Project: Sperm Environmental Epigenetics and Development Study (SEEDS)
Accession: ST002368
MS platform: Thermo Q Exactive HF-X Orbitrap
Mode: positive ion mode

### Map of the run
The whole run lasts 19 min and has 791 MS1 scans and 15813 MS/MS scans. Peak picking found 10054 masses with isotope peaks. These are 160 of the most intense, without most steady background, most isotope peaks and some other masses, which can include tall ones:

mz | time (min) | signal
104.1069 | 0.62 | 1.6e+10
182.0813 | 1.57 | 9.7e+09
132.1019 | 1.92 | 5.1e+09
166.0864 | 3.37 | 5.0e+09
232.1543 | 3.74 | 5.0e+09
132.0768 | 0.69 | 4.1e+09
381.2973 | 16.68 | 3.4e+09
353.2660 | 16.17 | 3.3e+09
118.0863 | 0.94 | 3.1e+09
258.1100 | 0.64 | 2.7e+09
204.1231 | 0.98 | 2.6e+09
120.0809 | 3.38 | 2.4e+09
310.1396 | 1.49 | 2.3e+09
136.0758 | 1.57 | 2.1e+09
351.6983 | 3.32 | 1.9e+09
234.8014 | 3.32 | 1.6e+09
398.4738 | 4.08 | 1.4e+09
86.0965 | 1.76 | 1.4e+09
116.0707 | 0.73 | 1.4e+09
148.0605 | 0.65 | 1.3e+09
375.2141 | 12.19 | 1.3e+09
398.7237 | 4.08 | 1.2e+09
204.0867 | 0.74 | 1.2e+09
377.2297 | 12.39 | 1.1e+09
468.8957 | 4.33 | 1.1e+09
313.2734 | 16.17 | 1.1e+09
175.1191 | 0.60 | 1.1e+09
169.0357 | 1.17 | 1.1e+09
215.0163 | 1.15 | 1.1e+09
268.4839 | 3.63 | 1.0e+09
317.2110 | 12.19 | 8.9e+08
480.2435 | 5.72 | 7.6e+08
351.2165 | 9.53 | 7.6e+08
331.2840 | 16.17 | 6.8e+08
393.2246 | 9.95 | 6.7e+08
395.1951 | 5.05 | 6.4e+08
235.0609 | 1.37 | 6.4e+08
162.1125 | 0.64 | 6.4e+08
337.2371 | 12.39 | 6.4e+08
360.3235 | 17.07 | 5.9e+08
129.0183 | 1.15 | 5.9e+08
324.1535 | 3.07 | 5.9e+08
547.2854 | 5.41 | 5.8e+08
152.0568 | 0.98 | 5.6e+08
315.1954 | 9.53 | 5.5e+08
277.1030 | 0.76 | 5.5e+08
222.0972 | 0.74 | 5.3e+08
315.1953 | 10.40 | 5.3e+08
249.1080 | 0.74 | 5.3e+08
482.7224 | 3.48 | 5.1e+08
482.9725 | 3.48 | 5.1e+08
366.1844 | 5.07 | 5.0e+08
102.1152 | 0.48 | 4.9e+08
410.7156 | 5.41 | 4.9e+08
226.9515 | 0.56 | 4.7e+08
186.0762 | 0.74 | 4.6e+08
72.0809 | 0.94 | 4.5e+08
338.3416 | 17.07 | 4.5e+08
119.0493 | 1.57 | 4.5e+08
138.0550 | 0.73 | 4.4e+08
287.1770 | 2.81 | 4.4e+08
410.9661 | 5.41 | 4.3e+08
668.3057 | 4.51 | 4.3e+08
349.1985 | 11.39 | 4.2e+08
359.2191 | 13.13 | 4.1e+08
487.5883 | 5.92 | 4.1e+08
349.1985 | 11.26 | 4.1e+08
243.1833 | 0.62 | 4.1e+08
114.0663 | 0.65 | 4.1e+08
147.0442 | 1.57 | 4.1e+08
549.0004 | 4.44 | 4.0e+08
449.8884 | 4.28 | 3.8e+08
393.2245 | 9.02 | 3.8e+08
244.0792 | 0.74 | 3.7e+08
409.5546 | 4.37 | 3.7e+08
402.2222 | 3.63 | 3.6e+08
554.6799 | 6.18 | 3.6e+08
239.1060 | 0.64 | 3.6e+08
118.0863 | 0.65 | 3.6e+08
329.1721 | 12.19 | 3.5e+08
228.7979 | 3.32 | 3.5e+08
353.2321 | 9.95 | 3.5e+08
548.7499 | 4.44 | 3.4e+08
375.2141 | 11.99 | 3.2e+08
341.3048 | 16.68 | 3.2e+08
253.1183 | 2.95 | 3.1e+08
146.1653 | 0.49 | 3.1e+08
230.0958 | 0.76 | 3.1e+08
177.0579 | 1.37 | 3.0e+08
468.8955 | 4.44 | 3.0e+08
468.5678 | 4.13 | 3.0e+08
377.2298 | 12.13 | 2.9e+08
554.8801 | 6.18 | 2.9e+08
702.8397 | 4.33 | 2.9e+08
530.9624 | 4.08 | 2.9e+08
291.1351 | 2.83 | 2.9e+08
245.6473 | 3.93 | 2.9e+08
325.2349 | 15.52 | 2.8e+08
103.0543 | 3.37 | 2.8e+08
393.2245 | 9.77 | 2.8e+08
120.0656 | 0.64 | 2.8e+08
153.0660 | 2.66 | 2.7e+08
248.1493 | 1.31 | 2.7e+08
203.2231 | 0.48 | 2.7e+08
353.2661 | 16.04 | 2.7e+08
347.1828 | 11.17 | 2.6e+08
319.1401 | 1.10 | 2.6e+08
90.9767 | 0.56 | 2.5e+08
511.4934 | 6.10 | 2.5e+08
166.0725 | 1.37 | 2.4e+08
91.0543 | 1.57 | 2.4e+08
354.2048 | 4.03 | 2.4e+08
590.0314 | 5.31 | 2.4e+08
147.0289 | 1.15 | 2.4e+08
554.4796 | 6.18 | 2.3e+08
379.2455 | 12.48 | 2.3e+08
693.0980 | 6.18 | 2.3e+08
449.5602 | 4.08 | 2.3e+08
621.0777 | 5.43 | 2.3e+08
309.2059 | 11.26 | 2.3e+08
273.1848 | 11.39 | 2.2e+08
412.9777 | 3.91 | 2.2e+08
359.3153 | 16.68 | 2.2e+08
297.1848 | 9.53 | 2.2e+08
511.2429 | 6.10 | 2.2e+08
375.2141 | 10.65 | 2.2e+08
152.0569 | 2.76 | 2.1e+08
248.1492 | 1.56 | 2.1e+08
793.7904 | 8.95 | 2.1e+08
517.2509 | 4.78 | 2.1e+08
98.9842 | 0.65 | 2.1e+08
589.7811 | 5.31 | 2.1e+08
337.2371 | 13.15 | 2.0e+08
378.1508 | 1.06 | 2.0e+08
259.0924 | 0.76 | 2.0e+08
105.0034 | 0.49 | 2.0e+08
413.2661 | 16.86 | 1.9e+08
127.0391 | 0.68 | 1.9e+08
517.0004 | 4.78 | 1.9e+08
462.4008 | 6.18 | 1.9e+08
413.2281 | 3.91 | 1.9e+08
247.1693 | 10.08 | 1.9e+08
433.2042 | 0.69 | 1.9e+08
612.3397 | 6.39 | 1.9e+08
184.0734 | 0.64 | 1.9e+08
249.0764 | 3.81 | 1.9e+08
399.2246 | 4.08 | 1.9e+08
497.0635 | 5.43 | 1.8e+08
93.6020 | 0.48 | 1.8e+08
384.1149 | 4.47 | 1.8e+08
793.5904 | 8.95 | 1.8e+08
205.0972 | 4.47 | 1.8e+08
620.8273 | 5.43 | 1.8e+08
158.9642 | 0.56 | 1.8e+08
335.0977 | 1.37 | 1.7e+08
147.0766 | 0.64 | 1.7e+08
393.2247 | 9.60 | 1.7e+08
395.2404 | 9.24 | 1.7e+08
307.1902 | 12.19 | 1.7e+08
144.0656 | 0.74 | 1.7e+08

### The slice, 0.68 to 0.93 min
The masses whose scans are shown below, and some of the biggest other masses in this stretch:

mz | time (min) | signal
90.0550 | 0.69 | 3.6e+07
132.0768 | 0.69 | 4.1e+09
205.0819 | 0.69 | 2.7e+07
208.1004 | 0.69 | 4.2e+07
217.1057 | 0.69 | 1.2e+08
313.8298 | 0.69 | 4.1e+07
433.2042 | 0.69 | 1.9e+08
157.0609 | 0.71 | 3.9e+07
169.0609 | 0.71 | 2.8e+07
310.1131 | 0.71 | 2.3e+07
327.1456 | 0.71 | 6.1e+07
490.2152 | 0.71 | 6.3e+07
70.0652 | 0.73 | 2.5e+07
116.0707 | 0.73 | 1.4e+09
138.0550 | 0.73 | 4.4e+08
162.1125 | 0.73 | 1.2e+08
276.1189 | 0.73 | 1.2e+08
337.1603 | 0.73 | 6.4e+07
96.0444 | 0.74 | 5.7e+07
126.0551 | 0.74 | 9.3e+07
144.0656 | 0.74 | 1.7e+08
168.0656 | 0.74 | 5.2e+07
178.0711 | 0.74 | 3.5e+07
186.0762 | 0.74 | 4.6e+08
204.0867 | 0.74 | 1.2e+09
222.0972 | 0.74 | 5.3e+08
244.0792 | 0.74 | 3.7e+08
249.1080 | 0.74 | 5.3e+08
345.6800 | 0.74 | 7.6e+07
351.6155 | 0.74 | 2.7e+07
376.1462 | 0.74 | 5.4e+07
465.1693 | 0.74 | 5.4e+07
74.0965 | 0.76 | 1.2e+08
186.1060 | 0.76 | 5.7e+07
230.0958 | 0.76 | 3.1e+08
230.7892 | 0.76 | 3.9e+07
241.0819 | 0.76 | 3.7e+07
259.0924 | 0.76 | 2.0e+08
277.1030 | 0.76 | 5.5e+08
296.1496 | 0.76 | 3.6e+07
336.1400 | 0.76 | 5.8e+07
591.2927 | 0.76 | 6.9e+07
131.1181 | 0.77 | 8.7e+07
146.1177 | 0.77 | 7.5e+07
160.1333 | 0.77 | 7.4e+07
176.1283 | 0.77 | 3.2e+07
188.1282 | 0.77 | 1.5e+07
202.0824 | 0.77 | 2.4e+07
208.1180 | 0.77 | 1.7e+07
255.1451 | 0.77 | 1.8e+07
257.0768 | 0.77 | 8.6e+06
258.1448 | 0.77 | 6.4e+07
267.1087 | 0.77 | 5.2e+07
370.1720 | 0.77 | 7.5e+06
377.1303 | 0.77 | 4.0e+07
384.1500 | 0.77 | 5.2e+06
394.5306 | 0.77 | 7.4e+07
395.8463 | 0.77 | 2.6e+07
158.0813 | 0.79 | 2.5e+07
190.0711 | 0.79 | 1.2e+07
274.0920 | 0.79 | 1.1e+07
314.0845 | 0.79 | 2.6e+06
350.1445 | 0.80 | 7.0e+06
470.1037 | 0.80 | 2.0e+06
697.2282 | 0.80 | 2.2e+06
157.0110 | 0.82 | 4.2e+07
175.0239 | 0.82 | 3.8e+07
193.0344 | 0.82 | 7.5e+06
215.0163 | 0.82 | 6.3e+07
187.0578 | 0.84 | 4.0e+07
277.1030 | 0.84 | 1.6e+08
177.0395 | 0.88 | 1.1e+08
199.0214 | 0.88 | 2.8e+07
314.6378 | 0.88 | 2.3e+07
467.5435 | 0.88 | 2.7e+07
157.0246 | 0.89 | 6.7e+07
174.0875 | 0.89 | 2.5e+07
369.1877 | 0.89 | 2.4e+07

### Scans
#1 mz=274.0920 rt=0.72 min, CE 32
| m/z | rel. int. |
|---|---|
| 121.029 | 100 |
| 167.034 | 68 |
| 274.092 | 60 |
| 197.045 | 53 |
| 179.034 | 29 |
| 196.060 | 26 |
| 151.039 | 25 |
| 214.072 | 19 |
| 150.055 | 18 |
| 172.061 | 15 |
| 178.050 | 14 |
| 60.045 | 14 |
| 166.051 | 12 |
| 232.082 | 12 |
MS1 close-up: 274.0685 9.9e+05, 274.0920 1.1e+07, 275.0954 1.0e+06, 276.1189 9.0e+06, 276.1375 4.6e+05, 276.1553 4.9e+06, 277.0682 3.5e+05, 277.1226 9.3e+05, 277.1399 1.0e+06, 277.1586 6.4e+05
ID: Ion formula C11H16NO7+; adduct and structure open.
Peak formulas, by exact mass: 60.045: C2H6NO+; 121.029: C7H5O2+ (C4H11NO5 lost); 150.055: C8H8NO2+ (C3H8O5 lost); 151.039: C8H7O3+ (C3H9NO4 lost); 166.051: C8H8NO3+ (C3H8O4 lost); 167.034: C8H7O4+ (C3H9NO3 lost); 172.061: C7H10NO4+ (C4H6O3 lost); 178.050: C9H8NO3+; 179.034: C9H7O4+; 196.060: C9H10NO4+ (C2H6O3 lost); 197.045: C9H9O5+ (C2H7NO2 lost); 214.072: C9H12NO5+ (C2H4O2 lost); 232.082: C9H14NO6+ (C2H2O lost); 274.092: C11H16NO7+ precursor

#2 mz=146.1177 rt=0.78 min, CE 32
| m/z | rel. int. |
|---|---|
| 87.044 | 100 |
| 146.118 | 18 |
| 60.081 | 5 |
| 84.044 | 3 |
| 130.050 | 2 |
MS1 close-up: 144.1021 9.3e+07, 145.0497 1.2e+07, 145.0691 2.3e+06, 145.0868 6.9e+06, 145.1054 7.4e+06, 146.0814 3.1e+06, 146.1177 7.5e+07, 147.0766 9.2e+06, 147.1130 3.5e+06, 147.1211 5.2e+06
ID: Ion formula C7H16NO2+; adduct and structure open.
Peak formulas, by exact mass: 60.081: C3H10N+ (C4H6O2 lost); 87.044: C4H7O2+ (C3H9N lost); 146.118: C7H16NO2+ precursor

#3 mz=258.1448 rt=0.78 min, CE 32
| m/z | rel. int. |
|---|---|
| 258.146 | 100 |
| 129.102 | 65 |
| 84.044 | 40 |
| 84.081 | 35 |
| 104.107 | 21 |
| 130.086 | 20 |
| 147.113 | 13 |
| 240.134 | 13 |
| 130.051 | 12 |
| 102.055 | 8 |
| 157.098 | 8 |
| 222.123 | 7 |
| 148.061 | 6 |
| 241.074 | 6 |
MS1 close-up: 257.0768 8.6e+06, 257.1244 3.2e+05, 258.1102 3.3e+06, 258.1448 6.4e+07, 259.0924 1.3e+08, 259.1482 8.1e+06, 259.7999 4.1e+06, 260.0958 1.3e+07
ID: Ion formula C11H20N3O4+; adduct and structure open.
Peak formulas, by exact mass: 84.044: C4H6NO+ (C7H14N2O3 lost); 84.081: C5H10N+ (C6H10N2O4 lost); 102.055: C4H8NO2+ (C7H12N2O2 lost); 104.107: C5H14NO+ (C6H6N2O3 lost); 129.102: C6H13N2O+ (C5H7NO3 lost); 130.051: C5H8NO3+ (C6H12N2O lost); 130.086: C6H12NO2+ (C5H8N2O2 lost); 147.113: C6H15N2O2+ (C5H5NO2 lost); 148.061: C5H10NO4+ (C6H10N2 lost); 157.098: C7H13N2O2+ (C4H7NO2 lost); 222.123: C11H16N3O2+ (2 H2O lost); 240.134: C11H18N3O3+ (H2O lost); 258.146: C11H20N3O4+ precursor

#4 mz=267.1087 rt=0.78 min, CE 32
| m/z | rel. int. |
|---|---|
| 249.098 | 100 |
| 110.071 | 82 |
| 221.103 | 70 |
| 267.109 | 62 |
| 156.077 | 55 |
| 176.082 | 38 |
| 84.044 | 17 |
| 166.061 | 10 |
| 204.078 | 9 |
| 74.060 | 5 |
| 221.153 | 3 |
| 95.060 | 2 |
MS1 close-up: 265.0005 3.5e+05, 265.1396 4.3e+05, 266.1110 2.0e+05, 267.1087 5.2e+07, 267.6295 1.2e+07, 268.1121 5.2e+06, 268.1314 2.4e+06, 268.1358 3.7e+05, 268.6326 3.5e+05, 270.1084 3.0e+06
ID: [M+H]+ of C11H14N4O4; a weak lead is O=C1CCC(C(=O)NC(Cc2cnc[nH]2)C(=O)O)N1 or something close to it.
Peak formulas, by exact mass: 74.060: C3H8NO+ (C8H7N3O3 lost); 84.044: C4H6NO+ (C7H9N3O3 lost); 110.071: C5H8N3+ (C6H7NO4 lost); 156.077: C6H10N3O2+ (C5H5NO2 lost); 166.061: C7H8N3O2+ (C4H7NO2 lost); 176.082: C9H10N3O+ (C2H5NO3 lost); 204.078: C10H10N3O2+ (CH5NO2 lost); 221.103: C10H13N4O2+ (CH2O2 lost); 249.098: C11H13N4O3+ (H2O lost); 267.109: C11H15N4O4+ precursor

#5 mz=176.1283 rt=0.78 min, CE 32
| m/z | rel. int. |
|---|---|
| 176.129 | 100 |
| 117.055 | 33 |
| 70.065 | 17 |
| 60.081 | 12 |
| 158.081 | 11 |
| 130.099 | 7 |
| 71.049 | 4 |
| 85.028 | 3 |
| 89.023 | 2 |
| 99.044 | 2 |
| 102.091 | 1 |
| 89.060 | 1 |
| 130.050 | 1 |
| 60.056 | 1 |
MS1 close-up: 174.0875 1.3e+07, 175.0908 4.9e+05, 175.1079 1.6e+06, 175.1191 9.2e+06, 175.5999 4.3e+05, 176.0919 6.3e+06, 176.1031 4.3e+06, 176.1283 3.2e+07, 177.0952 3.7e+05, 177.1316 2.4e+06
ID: Ion formula C8H18NO3+; adduct and structure open.
Peak formulas, by exact mass: 60.081: C3H10N+ (C5H8O3 lost); 70.065: C4H8N+ (C4H10O3 lost); 71.049: C4H7O+ (C4H11NO2 lost); 85.028: C4H5O2+; 89.023: C3H5O3+ (C5H13N lost); 99.044: C5H7O2+; 102.091: C5H12NO+ (C3H6O2 lost); 117.055: C5H9O3+ (C3H9N lost); 176.129: C8H18NO3+ precursor

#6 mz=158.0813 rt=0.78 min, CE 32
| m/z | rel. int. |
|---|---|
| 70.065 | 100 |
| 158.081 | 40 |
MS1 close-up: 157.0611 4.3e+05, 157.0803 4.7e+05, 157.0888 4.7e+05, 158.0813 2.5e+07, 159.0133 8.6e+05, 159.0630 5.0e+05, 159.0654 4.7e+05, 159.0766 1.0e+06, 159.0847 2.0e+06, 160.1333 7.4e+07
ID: Ion formula C7H12NO3+; adduct and structure open. This scan alone may not settle the call.
Peak formulas, by exact mass: 70.065: C4H8N+ (C3H4O3 lost); 158.081: C7H12NO3+ precursor

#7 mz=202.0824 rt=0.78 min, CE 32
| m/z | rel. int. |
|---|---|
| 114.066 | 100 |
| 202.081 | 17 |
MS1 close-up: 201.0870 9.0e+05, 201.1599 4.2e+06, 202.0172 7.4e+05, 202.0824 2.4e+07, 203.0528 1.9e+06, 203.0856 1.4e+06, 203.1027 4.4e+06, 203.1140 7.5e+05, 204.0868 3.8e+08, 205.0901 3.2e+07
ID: Ion C7H12N3O4+, likely [M+H]+ of C7H11N3O4; structure open.
Peak formulas, by exact mass: 114.066: C4H8N3O+ (C3H4O3 lost); 202.081: C7H12N3O4+ precursor

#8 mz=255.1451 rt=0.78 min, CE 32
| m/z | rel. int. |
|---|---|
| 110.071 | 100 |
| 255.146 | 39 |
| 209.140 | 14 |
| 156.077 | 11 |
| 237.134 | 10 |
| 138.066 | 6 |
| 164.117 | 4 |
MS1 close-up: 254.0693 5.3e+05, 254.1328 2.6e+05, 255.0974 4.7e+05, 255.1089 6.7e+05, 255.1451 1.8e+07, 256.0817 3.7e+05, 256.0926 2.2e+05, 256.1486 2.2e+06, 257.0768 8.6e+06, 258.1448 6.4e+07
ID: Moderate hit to histidyl-dl-valine, CC(C)C(NC(=O)C(N)Cc1c[nH]cn1)C(=O)O; C11H18N4O3 as [M+H]+. The formula is firmer than the structure.
Peak formulas, by exact mass: 110.071: C5H8N3+ (C6H11NO3 lost); 138.066: C6H8N3O+ (C5H11NO2 lost); 156.077: C6H10N3O2+ (C5H9NO lost); 209.140: C10H17N4O+ (CH2O2 lost); 237.134: C11H17N4O2+ (H2O lost); 255.146: C11H19N4O3+ precursor

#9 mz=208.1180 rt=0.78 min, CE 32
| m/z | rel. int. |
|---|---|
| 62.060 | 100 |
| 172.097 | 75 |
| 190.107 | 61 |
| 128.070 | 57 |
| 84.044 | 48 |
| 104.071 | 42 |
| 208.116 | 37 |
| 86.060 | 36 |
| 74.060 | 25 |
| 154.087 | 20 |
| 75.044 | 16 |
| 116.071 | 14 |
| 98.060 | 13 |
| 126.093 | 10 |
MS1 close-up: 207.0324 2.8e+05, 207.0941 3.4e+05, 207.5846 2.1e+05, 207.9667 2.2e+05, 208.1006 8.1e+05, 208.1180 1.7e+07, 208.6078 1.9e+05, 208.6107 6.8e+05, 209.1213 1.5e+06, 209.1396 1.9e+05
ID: Ion C8H18NO5+, likely [M+H]+ of C8H17NO5; structure open.
Peak formulas, by exact mass: 62.060: C2H8NO+ (C6H10O4 lost); 74.060: C3H8NO+ (C5H10O4 lost); 75.044: C3H7O2+ (C5H11NO3 lost); 84.044: C4H6NO+; 86.060: C4H8NO+ (C4H10O4 lost); 98.060: C5H8NO+; 104.071: C4H10NO2+ (C4H8O3 lost); 116.071: C5H10NO2+ (C3H8O3 lost); 128.070: C6H10NO2+; 154.087: C8H12NO2+ (3 H2O lost); 172.097: C8H14NO3+ (2 H2O lost); 190.107: C8H16NO4+ (H2O lost); 208.116: C8H18NO5+ precursor

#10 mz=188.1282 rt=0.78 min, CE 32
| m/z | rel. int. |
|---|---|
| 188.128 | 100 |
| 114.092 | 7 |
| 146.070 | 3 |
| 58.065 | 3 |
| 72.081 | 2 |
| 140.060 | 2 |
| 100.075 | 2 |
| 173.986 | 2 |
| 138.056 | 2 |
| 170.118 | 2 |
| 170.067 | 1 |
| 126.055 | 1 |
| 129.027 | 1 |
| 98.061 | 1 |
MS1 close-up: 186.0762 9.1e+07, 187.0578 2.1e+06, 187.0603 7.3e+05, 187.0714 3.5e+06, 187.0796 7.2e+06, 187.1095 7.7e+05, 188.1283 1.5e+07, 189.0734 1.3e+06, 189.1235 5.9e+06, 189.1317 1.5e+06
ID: Ion formula C9H18NO3+; adduct and structure open.
Peak formulas, by exact mass: 58.065: C3H8N+ (C6H10O3 lost); 72.081: C4H10N+ (C5H8O3 lost); 98.061: C5H8NO+ (C4H10O2 lost); 100.075: C5H10NO+ (C4H8O2 lost); 114.092: C6H12NO+ (C3H6O2 lost); 126.055: C6H8NO2+; 170.118: C9H16NO2+ (H2O lost); 188.128: C9H18NO3+ precursor

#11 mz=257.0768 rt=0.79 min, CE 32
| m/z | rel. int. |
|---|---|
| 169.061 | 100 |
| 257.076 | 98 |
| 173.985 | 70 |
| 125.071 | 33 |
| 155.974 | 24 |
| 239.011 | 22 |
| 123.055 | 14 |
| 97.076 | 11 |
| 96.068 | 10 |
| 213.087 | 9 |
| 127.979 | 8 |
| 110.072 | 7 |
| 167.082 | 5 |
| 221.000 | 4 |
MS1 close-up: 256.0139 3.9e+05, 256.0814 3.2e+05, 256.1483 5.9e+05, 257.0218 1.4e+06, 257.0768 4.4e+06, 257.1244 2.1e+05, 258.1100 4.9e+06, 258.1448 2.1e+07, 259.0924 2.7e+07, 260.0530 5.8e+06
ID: Tentative composition C10H13N2O6+.
Peak formulas, by exact mass: 97.076: C5H9N2+ (C5H4O6 lost); 123.055: C6H7N2O+ (C4H6O5 lost); 125.071: C6H9N2O+ (C4H4O5 lost); 167.082: C8H11N2O2+ (C2H2O4 lost); 169.061: C7H9N2O3+ (C3H4O3 lost); 213.087: C9H13N2O4+ (CO2 lost); 257.076: C10H13N2O6+ precursor

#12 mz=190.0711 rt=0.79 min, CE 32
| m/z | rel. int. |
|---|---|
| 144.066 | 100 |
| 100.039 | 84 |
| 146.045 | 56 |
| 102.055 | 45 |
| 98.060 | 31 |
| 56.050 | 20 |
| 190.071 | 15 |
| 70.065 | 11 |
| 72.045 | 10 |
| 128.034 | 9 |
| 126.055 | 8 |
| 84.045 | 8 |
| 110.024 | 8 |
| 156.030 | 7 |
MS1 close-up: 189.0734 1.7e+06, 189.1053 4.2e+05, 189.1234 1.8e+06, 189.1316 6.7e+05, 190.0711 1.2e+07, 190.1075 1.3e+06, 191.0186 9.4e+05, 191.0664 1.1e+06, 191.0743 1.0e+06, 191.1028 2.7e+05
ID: Ion C7H12NO5+, likely [M+H]+ of C7H11NO5; structure open.
Peak formulas, by exact mass: 56.050: C3H6N+ (C4H6O5 lost); 70.065: C4H8N+ (C3H4O5 lost); 72.045: C3H6NO+ (C4H6O4 lost); 84.045: C4H6NO+ (C3H6O4 lost); 98.060: C5H8NO+ (C2H4O4 lost); 100.039: C4H6NO2+ (C3H6O3 lost); 102.055: C4H8NO2+ (C3H4O3 lost); 110.024: C5H4NO2+; 126.055: C6H8NO2+ (CH2O2 + H2O lost); 128.034: C5H6NO3+ (C2H6O2 lost); 144.066: C6H10NO3+ (CH2O2 lost); 146.045: C5H8NO4+ (C2H4O lost); 156.030: C6H6NO4+; 190.071: C7H12NO5+ precursor

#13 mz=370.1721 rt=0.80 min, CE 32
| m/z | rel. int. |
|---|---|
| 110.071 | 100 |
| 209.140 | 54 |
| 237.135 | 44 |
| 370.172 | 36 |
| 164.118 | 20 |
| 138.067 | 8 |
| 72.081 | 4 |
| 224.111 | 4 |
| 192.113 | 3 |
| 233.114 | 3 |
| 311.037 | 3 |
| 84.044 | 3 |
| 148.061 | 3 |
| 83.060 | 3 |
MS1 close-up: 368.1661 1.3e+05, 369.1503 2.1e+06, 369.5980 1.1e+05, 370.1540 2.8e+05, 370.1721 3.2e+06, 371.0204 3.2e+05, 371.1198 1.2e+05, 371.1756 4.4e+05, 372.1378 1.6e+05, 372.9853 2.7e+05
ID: [M+H]+ of C15H23N5O6; a weak lead is CC(C)C(NC(=O)C(N)Cc1cnc[nH]1)C(=O)NC(CC(=O)O)C(=O)O or something close to it.
Peak formulas, by exact mass: 72.081: C4H10N+; 110.071: C5H8N3+; 138.067: C6H8N3O+; 164.118: C9H14N3+; 209.140: C10H17N4O+ (C5H7NO5 lost); 237.135: C11H17N4O2+ (C4H7NO4 lost); 370.172: C15H24N5O6+ precursor

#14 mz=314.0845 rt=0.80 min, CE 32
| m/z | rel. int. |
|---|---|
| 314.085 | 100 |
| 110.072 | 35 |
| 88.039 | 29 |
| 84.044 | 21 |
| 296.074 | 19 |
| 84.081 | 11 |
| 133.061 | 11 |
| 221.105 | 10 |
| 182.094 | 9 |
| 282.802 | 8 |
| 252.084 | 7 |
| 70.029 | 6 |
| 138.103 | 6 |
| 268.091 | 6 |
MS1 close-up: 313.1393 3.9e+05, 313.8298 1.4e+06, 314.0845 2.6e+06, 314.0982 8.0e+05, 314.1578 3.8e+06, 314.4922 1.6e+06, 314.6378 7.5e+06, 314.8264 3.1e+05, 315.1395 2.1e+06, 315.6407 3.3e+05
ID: Tentative composition C11H17NNaO8+. Another ion of the same compound would help confirm this. The spectrum may be mixed.

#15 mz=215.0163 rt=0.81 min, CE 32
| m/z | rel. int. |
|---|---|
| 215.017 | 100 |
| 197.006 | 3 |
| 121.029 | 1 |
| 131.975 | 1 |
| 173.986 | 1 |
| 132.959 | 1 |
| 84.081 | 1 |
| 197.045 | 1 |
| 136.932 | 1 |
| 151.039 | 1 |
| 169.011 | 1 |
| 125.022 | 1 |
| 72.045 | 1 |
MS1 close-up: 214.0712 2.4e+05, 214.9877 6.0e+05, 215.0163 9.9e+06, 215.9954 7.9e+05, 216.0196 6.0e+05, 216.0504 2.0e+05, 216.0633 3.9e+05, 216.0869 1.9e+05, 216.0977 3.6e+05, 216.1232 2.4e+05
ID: Neutral losses: H2O to 197.006, CH2O2 to 169.011. No formula scored well. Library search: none.

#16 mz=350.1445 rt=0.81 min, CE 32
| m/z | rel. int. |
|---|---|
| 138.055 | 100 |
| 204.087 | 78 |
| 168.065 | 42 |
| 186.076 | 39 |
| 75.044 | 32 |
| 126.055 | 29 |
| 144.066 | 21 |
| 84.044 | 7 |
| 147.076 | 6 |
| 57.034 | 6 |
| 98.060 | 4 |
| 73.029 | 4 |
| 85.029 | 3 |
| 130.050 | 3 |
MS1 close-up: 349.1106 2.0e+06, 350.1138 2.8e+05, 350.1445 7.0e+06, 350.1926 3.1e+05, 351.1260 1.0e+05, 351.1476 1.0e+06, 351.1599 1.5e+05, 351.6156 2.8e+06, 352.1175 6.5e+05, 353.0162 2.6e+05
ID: Ion formula C14H24NO9+; adduct and structure open.
Peak formulas, by exact mass: 57.034: C3H5O+; 73.029: C3H5O2+; 75.044: C3H7O2+; 84.044: C4H6NO+; 98.060: C5H8NO+; 126.055: C6H8NO2+; 138.055: C7H8NO2+; 144.066: C6H10NO3+; 168.065: C8H10NO3+ (C6H14O6 lost); 186.076: C8H12NO4+ (C6H12O5 lost); 204.087: C8H14NO5+ (C6H10O4 lost)

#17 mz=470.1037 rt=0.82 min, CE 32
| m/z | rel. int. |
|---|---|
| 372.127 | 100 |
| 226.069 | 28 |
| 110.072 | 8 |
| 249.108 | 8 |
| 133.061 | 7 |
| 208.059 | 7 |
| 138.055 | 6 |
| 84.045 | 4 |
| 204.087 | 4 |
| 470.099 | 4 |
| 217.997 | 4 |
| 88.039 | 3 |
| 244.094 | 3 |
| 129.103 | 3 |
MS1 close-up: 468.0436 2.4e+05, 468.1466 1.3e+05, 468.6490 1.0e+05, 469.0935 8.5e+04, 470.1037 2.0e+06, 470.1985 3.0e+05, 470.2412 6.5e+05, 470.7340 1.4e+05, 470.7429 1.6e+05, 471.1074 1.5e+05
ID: Neutral losses: H3PO4 to 372.127. By mass alone: 138.055 C7H8NO2+, 110.072 C5H8N3+. No formula scored well. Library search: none.

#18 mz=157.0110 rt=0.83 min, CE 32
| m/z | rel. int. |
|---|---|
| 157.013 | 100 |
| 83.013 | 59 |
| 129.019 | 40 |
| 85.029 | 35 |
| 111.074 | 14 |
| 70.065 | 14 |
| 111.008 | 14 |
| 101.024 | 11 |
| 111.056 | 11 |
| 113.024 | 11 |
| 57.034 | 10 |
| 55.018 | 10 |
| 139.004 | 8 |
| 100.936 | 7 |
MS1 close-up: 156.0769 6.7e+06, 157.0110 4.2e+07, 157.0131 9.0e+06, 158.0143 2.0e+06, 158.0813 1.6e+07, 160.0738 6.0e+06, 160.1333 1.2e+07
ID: By mass alone: 101.024 C4H5O3+, 85.029 C4H5O2+, 57.034 C3H5O+, 55.018 C3H3O+. No formula scored well. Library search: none.

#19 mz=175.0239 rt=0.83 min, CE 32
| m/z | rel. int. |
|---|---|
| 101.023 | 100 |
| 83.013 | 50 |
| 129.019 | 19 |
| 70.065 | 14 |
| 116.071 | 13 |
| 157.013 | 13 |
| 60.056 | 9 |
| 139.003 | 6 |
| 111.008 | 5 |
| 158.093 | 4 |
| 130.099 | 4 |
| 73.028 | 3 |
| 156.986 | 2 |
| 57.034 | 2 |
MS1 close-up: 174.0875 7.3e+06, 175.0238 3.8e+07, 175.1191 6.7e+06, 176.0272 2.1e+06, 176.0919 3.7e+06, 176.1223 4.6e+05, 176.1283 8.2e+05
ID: Neutral losses: H2O to 157.013, CH2O2 to 129.019, C2H2O3 to 101.023. By mass alone: 157.013 C6H5O5+, 129.019 C5H5O4+, 101.023 C4H5O3+, 83.013 C4H3O2+. No formula scored well. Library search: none.

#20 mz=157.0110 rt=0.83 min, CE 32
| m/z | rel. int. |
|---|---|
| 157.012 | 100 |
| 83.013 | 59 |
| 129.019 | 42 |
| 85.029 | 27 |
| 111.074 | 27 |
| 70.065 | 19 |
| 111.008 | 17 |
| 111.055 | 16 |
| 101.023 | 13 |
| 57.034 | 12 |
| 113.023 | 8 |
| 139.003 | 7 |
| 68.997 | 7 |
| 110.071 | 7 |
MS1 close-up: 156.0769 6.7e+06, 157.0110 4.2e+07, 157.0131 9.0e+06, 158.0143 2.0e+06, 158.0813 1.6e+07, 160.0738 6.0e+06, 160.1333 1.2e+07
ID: By mass alone: 101.023 C4H5O3+, 85.029 C4H5O2+, 57.034 C3H5O+. No formula scored well. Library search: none.

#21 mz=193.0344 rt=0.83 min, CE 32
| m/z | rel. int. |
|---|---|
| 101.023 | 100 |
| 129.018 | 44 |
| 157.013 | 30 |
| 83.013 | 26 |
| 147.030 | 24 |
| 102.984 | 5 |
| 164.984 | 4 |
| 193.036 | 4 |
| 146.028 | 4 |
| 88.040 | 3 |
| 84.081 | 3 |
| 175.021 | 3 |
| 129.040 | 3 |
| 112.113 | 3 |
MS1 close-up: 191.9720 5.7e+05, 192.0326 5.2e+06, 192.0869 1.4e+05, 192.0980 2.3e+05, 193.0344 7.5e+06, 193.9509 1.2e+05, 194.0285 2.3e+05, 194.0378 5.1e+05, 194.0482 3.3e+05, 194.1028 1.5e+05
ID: Ion C6H9O7+, likely [M+H]+ of C6H8O7; structure open.
Candidates for C6H8O7 [M+H]+, with the chance of each: 3-hydroxypropane-1,1,3-tricarboxylic acid, O=C(O)C(O)CC(C(=O)O)C(=O)O (12%); Isocitric acid, O=C(O)CC(C(=O)O)C(O)C(=O)O (12%); 2-(formyloxymethyl)-3-hydroxybutanedioic acid, O=COCC(C(=O)O)C(O)C(=O)O (7%); Citric acid, O=C(O)CC(O)(CC(=O)O)C(=O)O (7%); 5-dehydro-4-deoxy-glucaric acid, O=C(O)C(=O)CC(O)C(O)C(=O)O (6%); none of these (56%)
Peak formulas, by exact mass: 83.013: C4H3O2+ (C2H6O5 lost); 101.023: C4H5O3+ (C2H4O4 lost); 129.018: C5H5O4+ (CH2O2 + H2O lost); 157.013: C6H5O5+ (2 H2O lost); 193.036: C6H9O7+ precursor

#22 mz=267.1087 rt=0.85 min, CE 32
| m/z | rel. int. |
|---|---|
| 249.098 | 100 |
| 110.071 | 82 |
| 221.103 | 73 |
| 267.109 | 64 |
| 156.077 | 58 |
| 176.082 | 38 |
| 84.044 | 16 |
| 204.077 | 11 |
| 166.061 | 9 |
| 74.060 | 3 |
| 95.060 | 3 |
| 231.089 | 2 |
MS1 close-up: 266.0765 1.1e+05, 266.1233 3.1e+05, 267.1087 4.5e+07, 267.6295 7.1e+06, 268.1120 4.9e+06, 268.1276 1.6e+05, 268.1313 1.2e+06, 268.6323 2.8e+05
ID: [M+H]+ of C11H14N4O4; a weak lead is O=C1CCC(C(=O)NC(Cc2cnc[nH]2)C(=O)O)N1 or something close to it.
Peak formulas, by exact mass: 84.044: C4H6NO+ (C7H9N3O3 lost); 110.071: C5H8N3+ (C6H7NO4 lost); 156.077: C6H10N3O2+ (C5H5NO2 lost); 166.061: C7H8N3O2+ (C4H7NO2 lost); 176.082: C9H10N3O+ (C2H5NO3 lost); 204.077: C10H10N3O2+ (CH5NO2 lost); 221.103: C10H13N4O2+ (CH2O2 lost); 249.098: C11H13N4O3+ (H2O lost); 267.109: C11H15N4O4+ precursor

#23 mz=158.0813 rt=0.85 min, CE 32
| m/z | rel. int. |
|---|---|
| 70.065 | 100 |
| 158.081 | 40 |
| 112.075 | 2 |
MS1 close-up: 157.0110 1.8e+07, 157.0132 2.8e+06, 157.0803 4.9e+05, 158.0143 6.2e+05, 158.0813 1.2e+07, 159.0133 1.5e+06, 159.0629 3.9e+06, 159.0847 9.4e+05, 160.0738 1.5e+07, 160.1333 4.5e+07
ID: Ion formula C7H12NO3+; adduct and structure open.
Peak formulas, by exact mass: 70.065: C4H8N+ (C3H4O3 lost); 158.081: C7H12NO3+ precursor

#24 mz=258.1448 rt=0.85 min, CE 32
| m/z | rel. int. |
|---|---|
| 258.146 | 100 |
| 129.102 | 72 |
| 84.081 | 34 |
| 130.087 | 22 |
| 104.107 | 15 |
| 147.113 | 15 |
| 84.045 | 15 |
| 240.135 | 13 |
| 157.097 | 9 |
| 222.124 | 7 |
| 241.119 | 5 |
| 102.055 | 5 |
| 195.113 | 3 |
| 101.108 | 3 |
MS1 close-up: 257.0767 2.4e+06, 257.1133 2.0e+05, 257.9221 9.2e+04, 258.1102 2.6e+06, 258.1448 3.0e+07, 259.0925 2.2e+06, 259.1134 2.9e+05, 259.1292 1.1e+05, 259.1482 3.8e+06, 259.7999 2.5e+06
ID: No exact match. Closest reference: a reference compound, NC(CCCCNC(=O)CCC(N)C(=O)O)C(=O)O ([M+H]+ 276.1554), shifted by -18.0106 (-H2O). Ion formula C11H20N3O4+. Treat the relationship as a lead only.
Peak formulas, by exact mass: 84.045: C4H6NO+ (C7H14N2O3 lost); 84.081: C5H10N+ (C6H10N2O4 lost); 101.108: C5H13N2+ (C6H7NO4 lost); 102.055: C4H8NO2+ (C7H12N2O2 lost); 129.102: C6H13N2O+ (C5H7NO3 lost); 130.087: C6H12NO2+ (C5H8N2O2 lost); 147.113: C6H15N2O2+ (C5H5NO2 lost); 195.113: C10H15N2O2+ (CH5NO2 lost); 240.135: C11H18N3O3+ (H2O lost); 241.119: C11H17N2O4+ (NH3 lost); 258.146: C11H20N3O4+ precursor

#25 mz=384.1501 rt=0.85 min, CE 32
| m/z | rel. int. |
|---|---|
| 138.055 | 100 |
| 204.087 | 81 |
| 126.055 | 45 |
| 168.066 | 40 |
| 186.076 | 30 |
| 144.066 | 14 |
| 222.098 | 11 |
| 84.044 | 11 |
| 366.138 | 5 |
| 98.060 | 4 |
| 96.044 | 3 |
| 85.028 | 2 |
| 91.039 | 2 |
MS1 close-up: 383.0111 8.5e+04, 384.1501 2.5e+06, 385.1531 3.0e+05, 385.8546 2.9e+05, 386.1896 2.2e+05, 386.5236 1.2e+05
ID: [M+H]+ of C14H25NO11: Gal.beta.1-4GlcNAc, CC(=O)NC1C(O)OC(CO)C(OC2OC(CO)C(O)C(O)C2O)C1O, or an isomer much like it.
Candidates for C14H25NO11 [M+H]+, with the chance of each: Gal.beta.1-4GlcNAc, CC(=O)NC1C(O)OC(CO)C(OC2OC(CO)C(O)C(O)C2O)C1O (28%); Glycan Lacto-N-biose, CC(=O)NC1C(O)OC(CO)C(O)C1OC1OC(CO)C(O)C(O)C1O (14%); beta-Galp-(1->6)-GlcNAcp, CC(=O)NC1C(O)OC(COC2OC(CO)C(O)C(O)C2O)C(O)C1O (7%); beta-GalpNAc-(1->2)-Galp, CC(=O)NC1C(OC2C(O)OC(CO)C(O)C2O)OC(CO)C(O)C1O (3%); none of these (48%)
Peak formulas, by exact mass: 84.044: C4H6NO+; 98.060: C5H8NO+; 126.055: C6H8NO2+; 138.055: C7H8NO2+; 144.066: C6H10NO3+; 168.066: C8H10NO3+; 186.076: C8H12NO4+ (C6H14O7 lost); 204.087: C8H14NO5+ (C6H12O6 lost); 222.098: C8H16NO6+ (C6H10O5 lost)

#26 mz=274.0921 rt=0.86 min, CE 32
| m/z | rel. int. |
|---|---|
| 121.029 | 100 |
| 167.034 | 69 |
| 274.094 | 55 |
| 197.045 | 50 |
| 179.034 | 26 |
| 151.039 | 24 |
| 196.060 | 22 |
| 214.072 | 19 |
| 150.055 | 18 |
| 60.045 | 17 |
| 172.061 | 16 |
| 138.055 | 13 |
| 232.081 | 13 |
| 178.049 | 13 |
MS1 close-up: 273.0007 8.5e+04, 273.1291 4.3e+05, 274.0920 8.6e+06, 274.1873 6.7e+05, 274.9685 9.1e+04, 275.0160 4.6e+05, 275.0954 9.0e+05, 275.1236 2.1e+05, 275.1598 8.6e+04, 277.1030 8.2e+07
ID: Ion formula C11H16NO7+; adduct and structure open. Likely class: Organooxygen compounds.
Peak formulas, by exact mass: 60.045: C2H6NO+; 121.029: C7H5O2+ (C4H11NO5 lost); 138.055: C7H8NO2+ (C4H8O5 lost); 150.055: C8H8NO2+ (C3H8O5 lost); 151.039: C8H7O3+ (C3H9NO4 lost); 167.034: C8H7O4+ (C3H9NO3 lost); 172.061: C7H10NO4+ (C4H6O3 lost); 179.034: C9H7O4+; 196.060: C9H10NO4+ (C2H6O3 lost); 197.045: C9H9O5+ (C2H7NO2 lost); 214.072: C9H12NO5+ (C2H4O2 lost); 232.081: C9H14NO6+ (C2H2O lost); 274.094: C11H16NO7+ precursor

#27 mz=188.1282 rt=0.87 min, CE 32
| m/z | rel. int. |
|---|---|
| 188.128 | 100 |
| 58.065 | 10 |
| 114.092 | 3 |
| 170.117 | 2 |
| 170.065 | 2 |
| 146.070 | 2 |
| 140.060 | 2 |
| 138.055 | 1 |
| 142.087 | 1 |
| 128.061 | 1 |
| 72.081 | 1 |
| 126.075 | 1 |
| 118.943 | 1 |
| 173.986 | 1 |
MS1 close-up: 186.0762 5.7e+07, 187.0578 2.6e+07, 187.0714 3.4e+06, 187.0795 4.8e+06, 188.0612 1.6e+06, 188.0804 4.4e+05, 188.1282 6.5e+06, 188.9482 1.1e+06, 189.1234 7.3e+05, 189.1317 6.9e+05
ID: Ion formula C9H18NO3+; adduct and structure open.
Peak formulas, by exact mass: 58.065: C3H8N+ (C6H10O3 lost); 72.081: C4H10N+ (C5H8O3 lost); 114.092: C6H12NO+ (C3H6O2 lost); 142.087: C7H12NO2+ (C2H6O lost); 170.117: C9H16NO2+ (H2O lost); 188.128: C9H18NO3+ precursor

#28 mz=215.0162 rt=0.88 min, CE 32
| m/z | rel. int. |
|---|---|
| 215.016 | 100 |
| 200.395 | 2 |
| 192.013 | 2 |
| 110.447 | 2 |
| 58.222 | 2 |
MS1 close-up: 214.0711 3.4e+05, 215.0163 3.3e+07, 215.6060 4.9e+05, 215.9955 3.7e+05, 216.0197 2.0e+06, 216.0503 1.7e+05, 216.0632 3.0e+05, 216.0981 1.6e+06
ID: Appears at about the same time as scan 21, and the two masses fit one molecule, C6H8O7, as [M+H]+ there and [M+Na]+ here. So this ion is probably C6H8NaO7+.

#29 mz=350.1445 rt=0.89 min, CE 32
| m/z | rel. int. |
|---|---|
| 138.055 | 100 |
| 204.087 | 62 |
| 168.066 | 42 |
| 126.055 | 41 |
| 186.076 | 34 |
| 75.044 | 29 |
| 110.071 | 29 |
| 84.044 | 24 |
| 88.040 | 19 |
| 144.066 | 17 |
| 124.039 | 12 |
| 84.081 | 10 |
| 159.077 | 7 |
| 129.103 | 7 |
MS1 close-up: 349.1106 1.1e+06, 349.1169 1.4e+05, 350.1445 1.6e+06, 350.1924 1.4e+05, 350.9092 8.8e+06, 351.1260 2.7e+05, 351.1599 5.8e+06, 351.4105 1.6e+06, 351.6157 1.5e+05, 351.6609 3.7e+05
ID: Ion formula C14H24NO9+; adduct and structure open.
Peak formulas, by exact mass: 75.044: C3H7O2+; 84.044: C4H6NO+; 84.081: C5H10N+; 88.040: C3H6NO2+; 124.039: C6H6NO2+; 126.055: C6H8NO2+; 138.055: C7H8NO2+; 144.066: C6H10NO3+; 168.066: C8H10NO3+ (C6H14O6 lost); 186.076: C8H12NO4+ (C6H12O5 lost); 204.087: C8H14NO5+ (C6H10O4 lost)

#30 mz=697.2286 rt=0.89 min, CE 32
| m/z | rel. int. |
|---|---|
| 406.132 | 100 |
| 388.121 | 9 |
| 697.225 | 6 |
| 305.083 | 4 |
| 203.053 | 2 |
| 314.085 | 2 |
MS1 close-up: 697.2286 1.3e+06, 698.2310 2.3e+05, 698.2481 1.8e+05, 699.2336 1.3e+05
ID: Ion C25H42N2NaO19+, likely [M+Na]+ of C25H42N2O19; structure open.
Candidates for C25H42N2O19 [M+Na]+, with the chance of each: CC(=O)NC1C(O)OC(COC2(C(=O)O)CC(O)C(NC(C)=O)C(C(O)C(O)CO)O2)C(OC2OC(CO)C(O)C(O)C2O)C1O (7%); 3'-SLN, CC(=O)NC1C(O)OC(CO)C(OC2OC(CO)C(O)C(OC3(C(=O)O)CC(O)C(NC(C)=O)C(C(O)C(O)CO)O3)C2O)C1O (7%); CC(=O)NC1C(O)OC(CO)C(OC2OC(CO)C(OC3(C(=O)O)CC(O)C(NC(C)=O)C(C(O)C(O)CO)O3)C(O)C2O)C1O (7%); 6'-SLN, CC(=O)NC1C(O)OC(CO)C(OC2OC(COC3(C(=O)O)CC(O)C(NC(C)=O)C(C(O)C(O)CO)O3)C(O)C(O)C2O)C1O (6%); Adgggg, CC(=O)NC1C(O)CC(OC2C(O)C(CO)OC(OC3C(O)C(CO)OC(O)C3NC(C)=O)C2O)(C(=O)O)OC1C(O)C(O)CO (4%); none of these (69%)
Peak formulas, by exact mass: 305.083: C7H17N2O11+; 388.121: C14H23NNaO10+; 406.132: C14H25NNaO11+; 697.225: C25H42N2NaO19+ precursor

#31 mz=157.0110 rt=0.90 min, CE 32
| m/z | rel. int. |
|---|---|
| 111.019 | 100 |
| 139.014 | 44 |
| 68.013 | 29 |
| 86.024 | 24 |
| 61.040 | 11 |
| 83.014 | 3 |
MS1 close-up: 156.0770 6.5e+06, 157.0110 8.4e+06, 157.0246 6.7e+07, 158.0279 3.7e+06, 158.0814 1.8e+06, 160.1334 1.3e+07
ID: Reads as inorganic or metal-containing ion. This scan alone may not settle the call. The spectrum may be mixed.

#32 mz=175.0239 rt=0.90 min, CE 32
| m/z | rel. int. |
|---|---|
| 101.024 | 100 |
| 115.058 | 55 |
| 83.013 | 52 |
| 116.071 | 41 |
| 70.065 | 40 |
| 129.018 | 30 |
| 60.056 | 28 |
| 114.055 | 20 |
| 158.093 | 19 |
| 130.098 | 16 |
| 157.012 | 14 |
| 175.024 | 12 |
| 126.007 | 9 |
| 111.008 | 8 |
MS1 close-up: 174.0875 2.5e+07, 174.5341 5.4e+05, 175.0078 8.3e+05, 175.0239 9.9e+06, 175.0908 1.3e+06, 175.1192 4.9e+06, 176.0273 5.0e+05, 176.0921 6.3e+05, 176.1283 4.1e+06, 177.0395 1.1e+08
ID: Appears at about the same time as scan 21, and the two masses fit one molecule, C6H8O7, as [M+H]+ there and [M+H-H2O]+ here. Going by this scan only: Neutral losses: CH2O2 to 129.018, C2H2O3 to 101.024. By mass alone: 129.018 C5H5O4+, 111.008 C5H3O3+, 101.024 C4H5O3+, 83.013 C4H3O2+. No formula scored well. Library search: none.

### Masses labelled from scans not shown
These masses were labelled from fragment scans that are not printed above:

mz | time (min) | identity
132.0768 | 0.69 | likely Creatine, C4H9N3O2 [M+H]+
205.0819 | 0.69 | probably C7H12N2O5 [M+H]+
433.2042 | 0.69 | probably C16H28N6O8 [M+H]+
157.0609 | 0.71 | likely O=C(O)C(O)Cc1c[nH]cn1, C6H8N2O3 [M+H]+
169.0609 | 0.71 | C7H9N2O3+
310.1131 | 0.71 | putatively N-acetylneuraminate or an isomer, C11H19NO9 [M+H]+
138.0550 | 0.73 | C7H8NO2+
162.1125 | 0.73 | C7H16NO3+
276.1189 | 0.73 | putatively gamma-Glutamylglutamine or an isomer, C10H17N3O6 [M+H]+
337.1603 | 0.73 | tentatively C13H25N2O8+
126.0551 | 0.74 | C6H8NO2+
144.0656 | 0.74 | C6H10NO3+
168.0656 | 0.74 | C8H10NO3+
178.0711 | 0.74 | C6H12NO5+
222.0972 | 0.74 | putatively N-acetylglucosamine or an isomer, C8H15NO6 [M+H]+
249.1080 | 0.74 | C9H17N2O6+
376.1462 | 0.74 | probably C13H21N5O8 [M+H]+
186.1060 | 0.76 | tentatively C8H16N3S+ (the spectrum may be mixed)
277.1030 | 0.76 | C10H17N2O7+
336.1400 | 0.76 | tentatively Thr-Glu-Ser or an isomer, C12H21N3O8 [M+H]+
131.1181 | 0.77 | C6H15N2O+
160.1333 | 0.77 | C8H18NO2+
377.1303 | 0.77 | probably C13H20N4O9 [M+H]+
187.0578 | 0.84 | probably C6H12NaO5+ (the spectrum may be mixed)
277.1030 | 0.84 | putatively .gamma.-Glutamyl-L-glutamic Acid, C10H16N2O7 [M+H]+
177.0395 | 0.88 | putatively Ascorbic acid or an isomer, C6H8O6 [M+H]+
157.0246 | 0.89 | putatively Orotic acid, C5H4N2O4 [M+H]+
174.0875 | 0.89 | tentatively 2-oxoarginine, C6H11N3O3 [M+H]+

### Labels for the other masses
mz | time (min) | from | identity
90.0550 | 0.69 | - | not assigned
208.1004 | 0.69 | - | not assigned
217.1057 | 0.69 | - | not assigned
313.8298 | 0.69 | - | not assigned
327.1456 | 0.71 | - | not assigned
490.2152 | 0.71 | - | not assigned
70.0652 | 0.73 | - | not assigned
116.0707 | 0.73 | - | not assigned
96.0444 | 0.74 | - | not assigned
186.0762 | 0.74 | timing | probably [M+H-2H2O]+ of the molecule that gives 222.0972 (putatively N-acetylglucosamine or an isomer)
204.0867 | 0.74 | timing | probably [M+H-H2O]+ of the molecule that gives 222.0972 (putatively N-acetylglucosamine or an isomer)
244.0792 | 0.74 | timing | probably [M+Na]+ of the molecule that gives 222.0972 (putatively N-acetylglucosamine or an isomer)
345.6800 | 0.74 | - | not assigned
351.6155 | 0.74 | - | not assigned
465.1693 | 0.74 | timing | probably [2M+Na]+ of the molecule that gives 222.0972 (putatively N-acetylglucosamine or an isomer)
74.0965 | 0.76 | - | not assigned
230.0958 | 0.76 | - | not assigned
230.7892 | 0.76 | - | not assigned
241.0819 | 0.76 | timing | probably [M+H-2H2O]+ of the molecule that gives 277.1030 (C10H16N2O7)
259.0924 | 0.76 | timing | probably [M+H-H2O]+ of the molecule that gives 277.1030 (C10H16N2O7)
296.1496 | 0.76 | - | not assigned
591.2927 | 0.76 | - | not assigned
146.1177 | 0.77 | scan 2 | C7H16NO2+
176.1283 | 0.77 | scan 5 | C8H18NO3+
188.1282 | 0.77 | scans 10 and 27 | C9H18NO3+
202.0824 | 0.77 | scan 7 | probably C7H11N3O4 [M+H]+
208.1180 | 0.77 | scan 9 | probably C8H17NO5 [M+H]+
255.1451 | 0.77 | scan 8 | tentatively histidyl-dl-valine or an isomer, C11H18N4O3 [M+H]+
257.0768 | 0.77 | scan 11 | tentatively C10H13N2O6+
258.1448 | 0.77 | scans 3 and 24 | C11H20N3O4+
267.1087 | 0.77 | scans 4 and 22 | tentatively O=C1CCC(C(=O)NC(Cc2cnc[nH]2)C(=O)O)N1 or an isomer, C11H14N4O4 [M+H]+
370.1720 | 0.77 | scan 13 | tentatively CC(C)C(NC(=O)C(N)Cc1cnc[nH]1)C(=O)NC(CC(=O)O)C(=O)O or an isomer, C15H23N5O6 [M+H]+
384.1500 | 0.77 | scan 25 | Gal.beta.1-4GlcNAc or an isomer, C14H25NO11 [M+H]+
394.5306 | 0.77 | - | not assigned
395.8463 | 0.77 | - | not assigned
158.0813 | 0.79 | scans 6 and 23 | probably C7H12NO3+
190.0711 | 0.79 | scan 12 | probably C7H11NO5 [M+H]+
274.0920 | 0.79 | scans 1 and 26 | C11H16NO7+
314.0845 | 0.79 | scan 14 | tentatively C11H17NNaO8+ (the spectrum may be mixed)
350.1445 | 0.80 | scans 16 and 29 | C14H24NO9+
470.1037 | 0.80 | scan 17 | not assigned
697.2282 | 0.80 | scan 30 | probably C25H42N2O19 [M+Na]+
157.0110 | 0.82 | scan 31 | probably an inorganic or metal-containing ion
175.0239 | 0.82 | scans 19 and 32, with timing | probably [M+H-H2O]+ of the molecule that gives 193.0344 (C6H8O7)
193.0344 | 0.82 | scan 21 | probably C6H8O7 [M+H]+
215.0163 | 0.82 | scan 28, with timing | probably [M+Na]+ of the molecule that gives 193.0344 (C6H8O7)
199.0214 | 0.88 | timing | probably [M+Na]+ of the molecule that gives 177.0395 (putatively Ascorbic acid or an isomer)
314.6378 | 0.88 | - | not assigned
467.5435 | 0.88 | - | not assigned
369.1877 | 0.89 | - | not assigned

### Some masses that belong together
- At 0.74 min, 5 masses probably come from one molecule, putatively N-acetylglucosamine or an isomer (C8H15NO6): 222.0972 [M+H]+, 244.0792 [M+Na]+, 204.0867 [M+H-H2O]+, 186.0762 [M+H-2H2O]+ and 465.1693 [2M+Na]+.
- At 0.76 min, 3 masses probably come from one molecule, C10H16N2O7: 277.1030 [M+H]+, 259.0924 [M+H-H2O]+ and 241.0819 [M+H-2H2O]+.
- At 0.82 min, 3 masses probably come from one molecule, C6H8O7: 193.0344 [M+H]+, 215.0163 [M+Na]+ and 175.0239 [M+H-H2O]+.
- At 0.88 min, 2 masses probably come from one molecule, putatively Ascorbic acid or an isomer (C6H8O6): 177.0395 [M+H]+ and 199.0214 [M+Na]+.